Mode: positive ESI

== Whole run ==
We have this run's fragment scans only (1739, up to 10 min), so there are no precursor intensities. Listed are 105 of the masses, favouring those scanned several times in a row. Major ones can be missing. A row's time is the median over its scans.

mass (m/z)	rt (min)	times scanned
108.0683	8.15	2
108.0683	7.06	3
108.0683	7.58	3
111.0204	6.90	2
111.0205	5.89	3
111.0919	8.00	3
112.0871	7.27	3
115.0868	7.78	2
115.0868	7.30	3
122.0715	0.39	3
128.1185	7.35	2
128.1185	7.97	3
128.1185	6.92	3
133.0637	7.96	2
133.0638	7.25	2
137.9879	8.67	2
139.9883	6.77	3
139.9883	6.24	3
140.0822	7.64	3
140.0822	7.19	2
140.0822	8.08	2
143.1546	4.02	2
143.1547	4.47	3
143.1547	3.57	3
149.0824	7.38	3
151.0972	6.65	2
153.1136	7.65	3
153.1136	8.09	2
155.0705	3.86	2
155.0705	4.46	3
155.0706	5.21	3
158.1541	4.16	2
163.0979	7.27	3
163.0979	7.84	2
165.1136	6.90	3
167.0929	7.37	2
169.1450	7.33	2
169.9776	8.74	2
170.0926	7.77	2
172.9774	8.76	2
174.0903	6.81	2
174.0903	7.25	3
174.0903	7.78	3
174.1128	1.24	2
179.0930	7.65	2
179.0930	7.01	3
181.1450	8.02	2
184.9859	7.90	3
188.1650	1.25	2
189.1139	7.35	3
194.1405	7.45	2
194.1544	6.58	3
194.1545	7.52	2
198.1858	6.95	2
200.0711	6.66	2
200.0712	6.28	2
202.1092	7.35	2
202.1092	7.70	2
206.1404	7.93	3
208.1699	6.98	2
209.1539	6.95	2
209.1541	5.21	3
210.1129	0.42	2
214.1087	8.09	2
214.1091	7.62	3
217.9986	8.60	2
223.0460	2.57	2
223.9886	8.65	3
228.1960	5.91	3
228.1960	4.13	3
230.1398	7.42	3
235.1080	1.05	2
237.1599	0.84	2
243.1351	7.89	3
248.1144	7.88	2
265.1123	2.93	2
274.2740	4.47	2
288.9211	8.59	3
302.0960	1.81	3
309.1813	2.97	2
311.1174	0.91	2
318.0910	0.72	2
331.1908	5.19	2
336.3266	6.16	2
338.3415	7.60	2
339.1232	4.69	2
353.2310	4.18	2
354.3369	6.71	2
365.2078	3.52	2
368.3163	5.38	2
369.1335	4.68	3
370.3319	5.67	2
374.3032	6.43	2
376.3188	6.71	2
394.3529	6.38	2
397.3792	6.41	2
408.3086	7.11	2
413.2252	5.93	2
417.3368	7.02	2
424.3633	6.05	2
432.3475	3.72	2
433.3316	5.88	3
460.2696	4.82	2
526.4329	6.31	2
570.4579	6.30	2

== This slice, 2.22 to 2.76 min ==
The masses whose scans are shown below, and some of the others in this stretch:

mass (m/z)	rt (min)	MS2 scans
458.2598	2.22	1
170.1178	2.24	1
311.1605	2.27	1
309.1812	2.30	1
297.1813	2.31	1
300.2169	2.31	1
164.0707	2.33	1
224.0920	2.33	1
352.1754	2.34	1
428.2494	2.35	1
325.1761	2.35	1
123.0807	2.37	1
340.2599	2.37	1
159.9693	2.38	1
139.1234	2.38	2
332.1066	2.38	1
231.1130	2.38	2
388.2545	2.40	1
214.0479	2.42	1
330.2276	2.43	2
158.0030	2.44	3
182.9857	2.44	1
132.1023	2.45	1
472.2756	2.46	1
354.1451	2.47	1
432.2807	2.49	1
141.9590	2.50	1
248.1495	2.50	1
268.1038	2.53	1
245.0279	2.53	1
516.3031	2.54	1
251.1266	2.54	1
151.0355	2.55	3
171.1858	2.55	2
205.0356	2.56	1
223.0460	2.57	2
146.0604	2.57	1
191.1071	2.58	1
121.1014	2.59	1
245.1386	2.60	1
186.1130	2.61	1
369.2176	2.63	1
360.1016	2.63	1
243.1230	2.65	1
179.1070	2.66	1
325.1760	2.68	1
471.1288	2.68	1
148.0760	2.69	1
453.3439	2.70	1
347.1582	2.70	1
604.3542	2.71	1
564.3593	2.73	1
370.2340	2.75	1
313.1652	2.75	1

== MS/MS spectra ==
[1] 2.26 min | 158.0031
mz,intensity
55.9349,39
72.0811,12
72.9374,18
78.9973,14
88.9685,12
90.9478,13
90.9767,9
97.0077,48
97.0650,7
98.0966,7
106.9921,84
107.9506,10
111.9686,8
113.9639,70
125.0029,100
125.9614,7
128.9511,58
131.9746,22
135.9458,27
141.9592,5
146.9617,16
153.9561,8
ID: Likely iron adduct ion: FeC5H10O2+. A better scan would help confirm this.

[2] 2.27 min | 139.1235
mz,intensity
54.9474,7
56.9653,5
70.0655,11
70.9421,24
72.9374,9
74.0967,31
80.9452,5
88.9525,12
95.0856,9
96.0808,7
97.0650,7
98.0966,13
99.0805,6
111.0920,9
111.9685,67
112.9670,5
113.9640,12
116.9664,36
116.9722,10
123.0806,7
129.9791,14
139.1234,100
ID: Tentative composition C8H15N2+. The call may need more than this one scan.

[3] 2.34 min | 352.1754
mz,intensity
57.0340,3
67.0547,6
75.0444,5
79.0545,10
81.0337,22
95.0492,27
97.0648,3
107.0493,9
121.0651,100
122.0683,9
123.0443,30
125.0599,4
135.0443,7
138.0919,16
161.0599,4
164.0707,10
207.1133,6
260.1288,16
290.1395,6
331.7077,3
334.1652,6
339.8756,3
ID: Ion C18H26NO6+, likely [M+H]+ of C18H25NO6; structure open.
Peaks: m/z 67.0547 C5H7+ | m/z 75.0444 C3H7O2+ | m/z 79.0545 C6H7+ | m/z 81.0337 C5H5O+ | m/z 95.0492 C6H7O+ | m/z 107.0493 C7H7O+ | m/z 121.0651 C8H9O+ | m/z 123.0443 C7H7O2+ | m/z 135.0443 C8H7O2+ | m/z 138.0919 C8H12NO+ | m/z 164.0707 C9H10NO2+ | m/z 260.1288 C15H18NO3+ loss of C3H8O3 | m/z 290.1395 C16H20NO4+ loss of C2H6O2 | m/z 334.1652 C18H24NO5+ loss of H2O
Chance of each structure for C18H25NO6 [M+H]+: CC(O)C(O)C(O)C(O)C=CC=CC(=O)NCCc1ccc(O)cc1 (in silico) (0.21) | none of these (0.79)

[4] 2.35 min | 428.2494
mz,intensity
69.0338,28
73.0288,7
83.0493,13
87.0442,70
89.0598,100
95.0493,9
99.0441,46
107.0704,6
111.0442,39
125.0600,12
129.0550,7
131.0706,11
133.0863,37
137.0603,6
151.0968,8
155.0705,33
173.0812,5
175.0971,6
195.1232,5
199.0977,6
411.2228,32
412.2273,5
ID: Ion C18H38NO10+, likely [M+NH4]+ of C18H34O10; structure open.
Peaks: m/z 69.0338 C4H5O+ | m/z 73.0288 C3H5O2+ | m/z 83.0493 C5H7O+ | m/z 87.0442 C4H7O2+ | m/z 89.0598 C4H9O2+ | m/z 95.0493 C6H7O+ | m/z 99.0441 C5H7O2+ | m/z 107.0704 C4H11O3+ | m/z 111.0442 C6H7O2+ | m/z 125.0600 C7H9O2+ | m/z 129.0550 C6H9O3+ | m/z 131.0706 C6H11O3+ | m/z 133.0863 C6H13O3+ | m/z 137.0603 C8H9O2+ | m/z 151.0968 C6H15O4+ | m/z 155.0705 C8H11O3+ | m/z 173.0812 C8H13O4+ | m/z 175.0971 C8H15O4+ | m/z 195.1232 C8H19O5+ | m/z 199.0977 C10H15O4+ | m/z 411.2228 C18H35O10+ loss of NH3

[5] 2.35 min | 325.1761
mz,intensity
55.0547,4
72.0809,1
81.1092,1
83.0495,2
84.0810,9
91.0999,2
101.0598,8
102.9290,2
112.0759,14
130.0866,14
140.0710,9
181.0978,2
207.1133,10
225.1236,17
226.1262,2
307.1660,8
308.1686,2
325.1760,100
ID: Tentative composition C16H25N2O5+.
Peaks: m/z 55.0547 C4H7+ | m/z 72.0809 C4H10N+ | m/z 83.0495 C5H7O+ | m/z 84.0810 C5H10N+ | m/z 101.0598 C5H9O2+ | m/z 112.0759 C6H10NO+ | m/z 130.0866 C6H12NO2+ | m/z 140.0710 C7H10NO2+ | m/z 181.0978 C9H13N2O2+ | m/z 207.1133 C11H15N2O2+ | m/z 225.1236 C11H17N2O3+ | m/z 307.1660 C16H23N2O4+ loss of H2O | m/z 325.1760 C16H25N2O5+ precursor

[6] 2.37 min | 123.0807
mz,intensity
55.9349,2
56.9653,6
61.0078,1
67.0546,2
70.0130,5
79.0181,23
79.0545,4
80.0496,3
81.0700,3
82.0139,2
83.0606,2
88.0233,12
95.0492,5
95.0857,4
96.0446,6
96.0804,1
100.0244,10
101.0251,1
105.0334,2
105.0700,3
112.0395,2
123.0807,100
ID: Ion C8H11O+, likely [M+H]+ of C8H10O; structure open.

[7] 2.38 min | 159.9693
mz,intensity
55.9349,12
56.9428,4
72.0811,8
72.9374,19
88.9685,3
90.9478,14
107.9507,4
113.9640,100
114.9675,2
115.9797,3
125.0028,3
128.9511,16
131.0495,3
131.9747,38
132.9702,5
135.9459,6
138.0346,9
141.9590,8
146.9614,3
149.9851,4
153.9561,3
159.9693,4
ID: Reads as inorganic or metal-containing ion.

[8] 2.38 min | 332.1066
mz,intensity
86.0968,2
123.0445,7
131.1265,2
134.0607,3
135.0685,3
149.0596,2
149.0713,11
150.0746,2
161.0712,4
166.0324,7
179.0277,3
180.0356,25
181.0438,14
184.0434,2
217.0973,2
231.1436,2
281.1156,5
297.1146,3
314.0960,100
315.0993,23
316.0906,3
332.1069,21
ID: Ion C16H18N3O3S+, likely [M+H]+ of C16H17N3O3S; structure open.
Peaks: m/z 123.0445 C7H7O2+ | m/z 149.0713 C8H9N2O+ | m/z 166.0324 C8H8NOS+ | m/z 180.0356 C8H8N2OS+• | m/z 181.0438 C8H9N2OS+ | m/z 314.0960 C16H16N3O2S+ loss of H2O | m/z 332.1069 C16H18N3O3S+ precursor
Chance of each structure for C16H17N3O3S [M+H]+: COc1ccc2nc(SCc3[nH]cc(C)c(=O)c3CO)[nH]c2c1 (in silico) (0.16) | COc1ccc2nc(S(=O)Cc3[nH]cc(C)c(=O)c3C)[nH]c2c1 (0.05) | none of these (0.79)

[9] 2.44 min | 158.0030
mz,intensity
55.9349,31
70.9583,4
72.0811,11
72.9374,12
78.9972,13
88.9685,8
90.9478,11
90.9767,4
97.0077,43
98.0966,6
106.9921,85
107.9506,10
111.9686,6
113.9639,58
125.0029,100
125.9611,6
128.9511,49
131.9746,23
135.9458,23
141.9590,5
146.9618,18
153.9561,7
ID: Likely iron adduct ion: FeC5H10O2+. A better scan would help confirm this.

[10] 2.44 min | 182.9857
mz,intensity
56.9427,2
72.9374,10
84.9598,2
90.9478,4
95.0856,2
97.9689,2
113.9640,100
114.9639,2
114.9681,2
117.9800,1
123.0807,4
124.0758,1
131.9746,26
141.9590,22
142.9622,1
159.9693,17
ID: Reads as inorganic or metal-containing ion.

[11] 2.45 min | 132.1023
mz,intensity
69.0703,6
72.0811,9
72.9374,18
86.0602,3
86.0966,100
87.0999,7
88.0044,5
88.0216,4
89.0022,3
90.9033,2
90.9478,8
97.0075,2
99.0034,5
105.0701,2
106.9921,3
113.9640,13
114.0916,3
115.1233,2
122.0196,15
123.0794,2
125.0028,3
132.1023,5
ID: Ion C6H14NO2+, likely [M+H]+ of C6H13NO2; structure open. Likely class: Carboxylic acids and derivatives.
Peaks: m/z 69.0703 C5H9+ loss of CH5NO2 | m/z 72.0811 C4H10N+ loss of C2H4O2 | m/z 86.0966 C5H12N+ loss of CH2O2 | m/z 132.1023 C6H14NO2+ precursor
Chance of each structure for C6H13NO2 [M+H]+: Leucine, CC(C)CC(N)C(=O)O (0.29) | Isoleucine, CCC(C)C(N)C(=O)O (0.12) | Norleucine, CCCCC(N)C(=O)O (0.05) | none of these (0.54)

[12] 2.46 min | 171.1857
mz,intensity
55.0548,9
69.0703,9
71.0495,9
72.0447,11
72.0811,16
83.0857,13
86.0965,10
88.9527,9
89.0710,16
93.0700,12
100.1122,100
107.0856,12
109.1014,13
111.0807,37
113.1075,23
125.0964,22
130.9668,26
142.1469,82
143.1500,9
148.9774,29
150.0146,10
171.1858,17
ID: Ion C10H23N2+, likely [M+H]+ of C10H22N2; structure open.
Peaks: m/z 55.0548 C4H7+ | m/z 69.0703 C5H9+ | m/z 72.0811 C4H10N+ loss of C6H13N | m/z 83.0857 C6H11+ loss of C4H12N2 | m/z 86.0965 C5H12N+ loss of C5H11N | m/z 93.0700 C7H9+ | m/z 100.1122 C6H14N+ loss of C4H9N | m/z 113.1075 C6H13N2+ loss of C4H10 | m/z 171.1858 C10H23N2+ precursor

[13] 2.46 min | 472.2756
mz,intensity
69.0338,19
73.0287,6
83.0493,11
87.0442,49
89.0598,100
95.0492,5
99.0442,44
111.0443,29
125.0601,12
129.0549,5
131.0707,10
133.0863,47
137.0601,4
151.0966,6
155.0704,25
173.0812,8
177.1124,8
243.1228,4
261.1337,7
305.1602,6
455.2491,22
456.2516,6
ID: Ion C20H42NO11+, likely [M+NH4]+ of C20H38O11; structure open.
Peaks: m/z 69.0338 C4H5O+ | m/z 73.0287 C3H5O2+ | m/z 83.0493 C5H7O+ | m/z 87.0442 C4H7O2+ | m/z 89.0598 C4H9O2+ | m/z 95.0492 C6H7O+ | m/z 99.0442 C5H7O2+ | m/z 111.0443 C6H7O2+ | m/z 125.0601 C7H9O2+ | m/z 129.0549 C6H9O3+ | m/z 131.0707 C6H11O3+ | m/z 133.0863 C6H13O3+ | m/z 137.0601 C8H9O2+ | m/z 151.0966 C6H15O4+ | m/z 155.0704 C8H11O3+ | m/z 173.0812 C8H13O4+ | m/z 177.1124 C8H17O4+ | m/z 243.1228 C12H19O5+ | m/z 455.2491 C20H39O11+ loss of NH3
Chance of each structure for C20H38O11 [M+NH4]+: OCCOCCOCCOCCOC1COC2C(OCCOCCOCCO)COC12 (in silico) (0.12) | OCCOCCOCCOCCOC=COC=COCCOCCOCCOCCO (in silico) (0.03) | none of these (0.85)

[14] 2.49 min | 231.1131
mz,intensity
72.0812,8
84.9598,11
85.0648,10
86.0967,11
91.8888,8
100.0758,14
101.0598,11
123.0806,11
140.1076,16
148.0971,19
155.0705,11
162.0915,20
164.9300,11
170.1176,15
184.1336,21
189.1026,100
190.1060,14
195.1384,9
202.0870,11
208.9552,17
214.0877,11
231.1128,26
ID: Ion C13H15N2O2+, likely [M+H]+ of C13H14N2O2; structure open.
Peaks: m/z 72.0812 C4H10N+ | m/z 85.0648 C5H9O+ | m/z 100.0758 C5H10NO+ | m/z 101.0598 C5H9O2+ | m/z 123.0806 C8H11O+ | m/z 162.0915 C10H12NO+ loss of C3H3NO | m/z 189.1026 C11H13N2O+ loss of C2H2O | m/z 202.0870 C12H12NO2+ loss of CH3N | m/z 231.1128 C13H15N2O2+ precursor

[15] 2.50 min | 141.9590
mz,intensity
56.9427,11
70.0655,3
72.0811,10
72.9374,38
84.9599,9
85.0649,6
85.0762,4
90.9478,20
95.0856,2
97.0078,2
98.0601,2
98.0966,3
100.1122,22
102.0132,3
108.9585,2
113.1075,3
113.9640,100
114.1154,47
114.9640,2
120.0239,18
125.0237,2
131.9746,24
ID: Reads as inorganic or metal-containing ion.

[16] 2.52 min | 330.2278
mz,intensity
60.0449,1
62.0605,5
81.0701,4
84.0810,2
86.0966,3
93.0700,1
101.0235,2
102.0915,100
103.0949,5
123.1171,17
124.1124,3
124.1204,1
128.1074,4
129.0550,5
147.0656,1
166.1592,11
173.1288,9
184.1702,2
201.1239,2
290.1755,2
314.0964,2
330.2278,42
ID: Ion C17H32NO5+, likely [M+H]+ of C17H31NO5; structure open.
Peaks: m/z 62.0605 C2H8NO+ | m/z 81.0701 C6H9+ | m/z 102.0915 C5H12NO+ | m/z 123.1171 C9H15+ | m/z 128.1074 C7H14NO+ | m/z 129.0550 C6H9O3+ | m/z 166.1592 C11H20N+ | m/z 330.2278 C17H32NO5+ precursor
Chance of each structure for C17H31NO5 [M+H]+: CCOC(=O)CCC(=O)OC1CC(C)(C)N(CCO)C(C)(C)C1 (in silico) (0.19) | CCOC(=O)CCC(=O)OC(C)N1C(C)(C)CC(O)CC1(C)C (0.06) | none of these (0.75)

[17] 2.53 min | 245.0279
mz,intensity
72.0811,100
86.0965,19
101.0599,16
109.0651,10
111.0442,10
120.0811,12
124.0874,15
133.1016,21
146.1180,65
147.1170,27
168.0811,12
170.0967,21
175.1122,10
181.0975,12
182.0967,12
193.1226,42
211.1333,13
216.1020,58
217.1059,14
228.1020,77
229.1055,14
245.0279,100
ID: Fragments with one fitting formula: 111.0442 C6H7O2+.

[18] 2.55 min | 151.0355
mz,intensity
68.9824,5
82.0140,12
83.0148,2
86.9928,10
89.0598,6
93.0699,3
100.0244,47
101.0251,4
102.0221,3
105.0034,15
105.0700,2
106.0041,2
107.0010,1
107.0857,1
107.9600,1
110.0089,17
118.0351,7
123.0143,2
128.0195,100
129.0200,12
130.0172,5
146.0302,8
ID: Likely magnesium adduct ion: MgC5H7N2O2+.

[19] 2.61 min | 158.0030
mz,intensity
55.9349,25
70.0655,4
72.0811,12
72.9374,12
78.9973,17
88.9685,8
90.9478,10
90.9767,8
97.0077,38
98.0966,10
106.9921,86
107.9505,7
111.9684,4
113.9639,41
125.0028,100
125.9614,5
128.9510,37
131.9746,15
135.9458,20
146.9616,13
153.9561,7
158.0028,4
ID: Reads as inorganic or metal-containing ion. A better scan would help confirm this.

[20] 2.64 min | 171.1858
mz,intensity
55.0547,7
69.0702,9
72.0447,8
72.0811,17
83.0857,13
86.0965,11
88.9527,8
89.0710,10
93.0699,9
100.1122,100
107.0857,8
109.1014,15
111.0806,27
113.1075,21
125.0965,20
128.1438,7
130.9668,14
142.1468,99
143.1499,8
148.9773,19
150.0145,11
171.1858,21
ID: Ion C10H23N2+, likely [M+H]+ of C10H22N2; structure open.
Peaks: m/z 55.0547 C4H7+ | m/z 69.0702 C5H9+ | m/z 72.0811 C4H10N+ loss of C6H13N | m/z 83.0857 C6H11+ loss of C4H12N2 | m/z 86.0965 C5H12N+ loss of C5H11N | m/z 93.0699 C7H9+ | m/z 100.1122 C6H14N+ loss of C4H9N | m/z 113.1075 C6H13N2+ loss of C4H10 | m/z 128.1438 C8H18N+ loss of C2H5N | m/z 171.1858 C10H23N2+ precursor
Chance of each structure for C10H22N2 [M+H]+: N,N,N',N'-tetraethylethene-1,2-diamine, CCN(C=CN(CC)CC)CC (0.14) | none of these (0.86)

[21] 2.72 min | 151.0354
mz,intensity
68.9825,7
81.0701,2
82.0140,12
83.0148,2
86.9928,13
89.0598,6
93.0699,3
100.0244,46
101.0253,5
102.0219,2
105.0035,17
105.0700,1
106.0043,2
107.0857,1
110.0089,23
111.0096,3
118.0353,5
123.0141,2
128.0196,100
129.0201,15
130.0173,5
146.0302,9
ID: Likely magnesium adduct ion: MgC5H7N2O2+.

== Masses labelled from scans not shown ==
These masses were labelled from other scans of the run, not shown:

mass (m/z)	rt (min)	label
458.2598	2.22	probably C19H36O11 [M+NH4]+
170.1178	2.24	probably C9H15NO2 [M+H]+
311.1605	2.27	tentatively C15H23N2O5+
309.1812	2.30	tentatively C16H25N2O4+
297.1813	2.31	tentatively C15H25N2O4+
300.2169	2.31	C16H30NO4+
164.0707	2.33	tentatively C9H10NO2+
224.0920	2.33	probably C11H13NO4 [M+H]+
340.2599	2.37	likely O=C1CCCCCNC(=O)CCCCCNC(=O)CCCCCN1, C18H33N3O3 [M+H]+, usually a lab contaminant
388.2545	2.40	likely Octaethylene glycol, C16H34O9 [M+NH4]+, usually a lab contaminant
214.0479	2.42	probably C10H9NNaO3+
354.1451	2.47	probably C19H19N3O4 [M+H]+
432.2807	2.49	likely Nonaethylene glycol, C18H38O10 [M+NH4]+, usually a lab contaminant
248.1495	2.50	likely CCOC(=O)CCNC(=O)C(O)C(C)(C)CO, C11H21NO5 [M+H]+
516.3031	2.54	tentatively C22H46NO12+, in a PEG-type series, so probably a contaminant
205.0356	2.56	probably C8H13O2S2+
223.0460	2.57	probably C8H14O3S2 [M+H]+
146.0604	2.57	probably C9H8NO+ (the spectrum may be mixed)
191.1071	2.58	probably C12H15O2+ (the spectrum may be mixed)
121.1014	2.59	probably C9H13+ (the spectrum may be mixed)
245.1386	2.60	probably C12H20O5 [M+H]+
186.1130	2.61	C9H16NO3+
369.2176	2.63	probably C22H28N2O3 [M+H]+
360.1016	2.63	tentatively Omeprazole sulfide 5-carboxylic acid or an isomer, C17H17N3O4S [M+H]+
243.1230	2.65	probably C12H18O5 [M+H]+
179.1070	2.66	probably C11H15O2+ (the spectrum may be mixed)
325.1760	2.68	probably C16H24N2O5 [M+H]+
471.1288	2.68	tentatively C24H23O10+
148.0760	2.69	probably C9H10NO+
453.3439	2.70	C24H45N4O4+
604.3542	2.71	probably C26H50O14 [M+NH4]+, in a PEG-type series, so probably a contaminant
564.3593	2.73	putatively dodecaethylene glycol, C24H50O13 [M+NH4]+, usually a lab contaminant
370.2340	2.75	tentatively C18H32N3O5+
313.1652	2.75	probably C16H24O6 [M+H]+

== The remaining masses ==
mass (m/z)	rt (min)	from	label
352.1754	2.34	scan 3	probably C18H25NO6 [M+H]+
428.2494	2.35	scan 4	probably C18H34O10 [M+NH4]+, in a PEG-type series, so probably a contaminant
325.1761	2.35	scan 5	tentatively C16H25N2O5+
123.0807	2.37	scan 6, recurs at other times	probably C8H10O [M+H]+ (perhaps background, or a peak's tail)
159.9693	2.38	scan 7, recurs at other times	probably an inorganic or metal-containing ion (perhaps background, or a peak's tail)
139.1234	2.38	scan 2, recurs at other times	tentatively C8H15N2+ (perhaps background, or a peak's tail)
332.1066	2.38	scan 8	probably C16H17N3O3S [M+H]+
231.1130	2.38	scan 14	probably C13H14N2O2 [M+H]+
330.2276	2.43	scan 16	probably C17H31NO5 [M+H]+
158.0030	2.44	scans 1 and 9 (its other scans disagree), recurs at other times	probably an iron adduct ion (perhaps background, or a peak's tail)
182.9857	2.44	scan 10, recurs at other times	probably an inorganic or metal-containing ion (perhaps background, or a peak's tail)
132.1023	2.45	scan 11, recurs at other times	probably C6H13NO2 [M+H]+ (perhaps background, or a peak's tail)
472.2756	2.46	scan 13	probably C20H38O11 [M+NH4]+, in a PEG-type series, so probably a contaminant
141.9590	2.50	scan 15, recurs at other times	probably an inorganic or metal-containing ion (perhaps background, or a peak's tail)
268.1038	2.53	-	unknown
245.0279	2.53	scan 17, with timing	probably [M+Na]+ of the molecule that gives 223.0460 (C8H14O3S2)
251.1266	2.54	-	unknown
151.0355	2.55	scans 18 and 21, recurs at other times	probably a magnesium adduct ion (perhaps background, or a peak's tail)
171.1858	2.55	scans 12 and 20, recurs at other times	probably C10H22N2 [M+H]+ (perhaps background, or a peak's tail)
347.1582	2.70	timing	probably [M+Na]+ of the molecule that gives 325.1760 (C16H24N2O5)

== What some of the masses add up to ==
- At 2.57 min, 2 masses probably come from one molecule, C8H14O3S2: 223.0460 [M+H]+ and 245.0279 [M+Na]+.
- At 2.68 min, 2 masses probably come from one molecule, C16H24N2O5: 325.1760 [M+H]+ and 347.1582 [M+Na]+.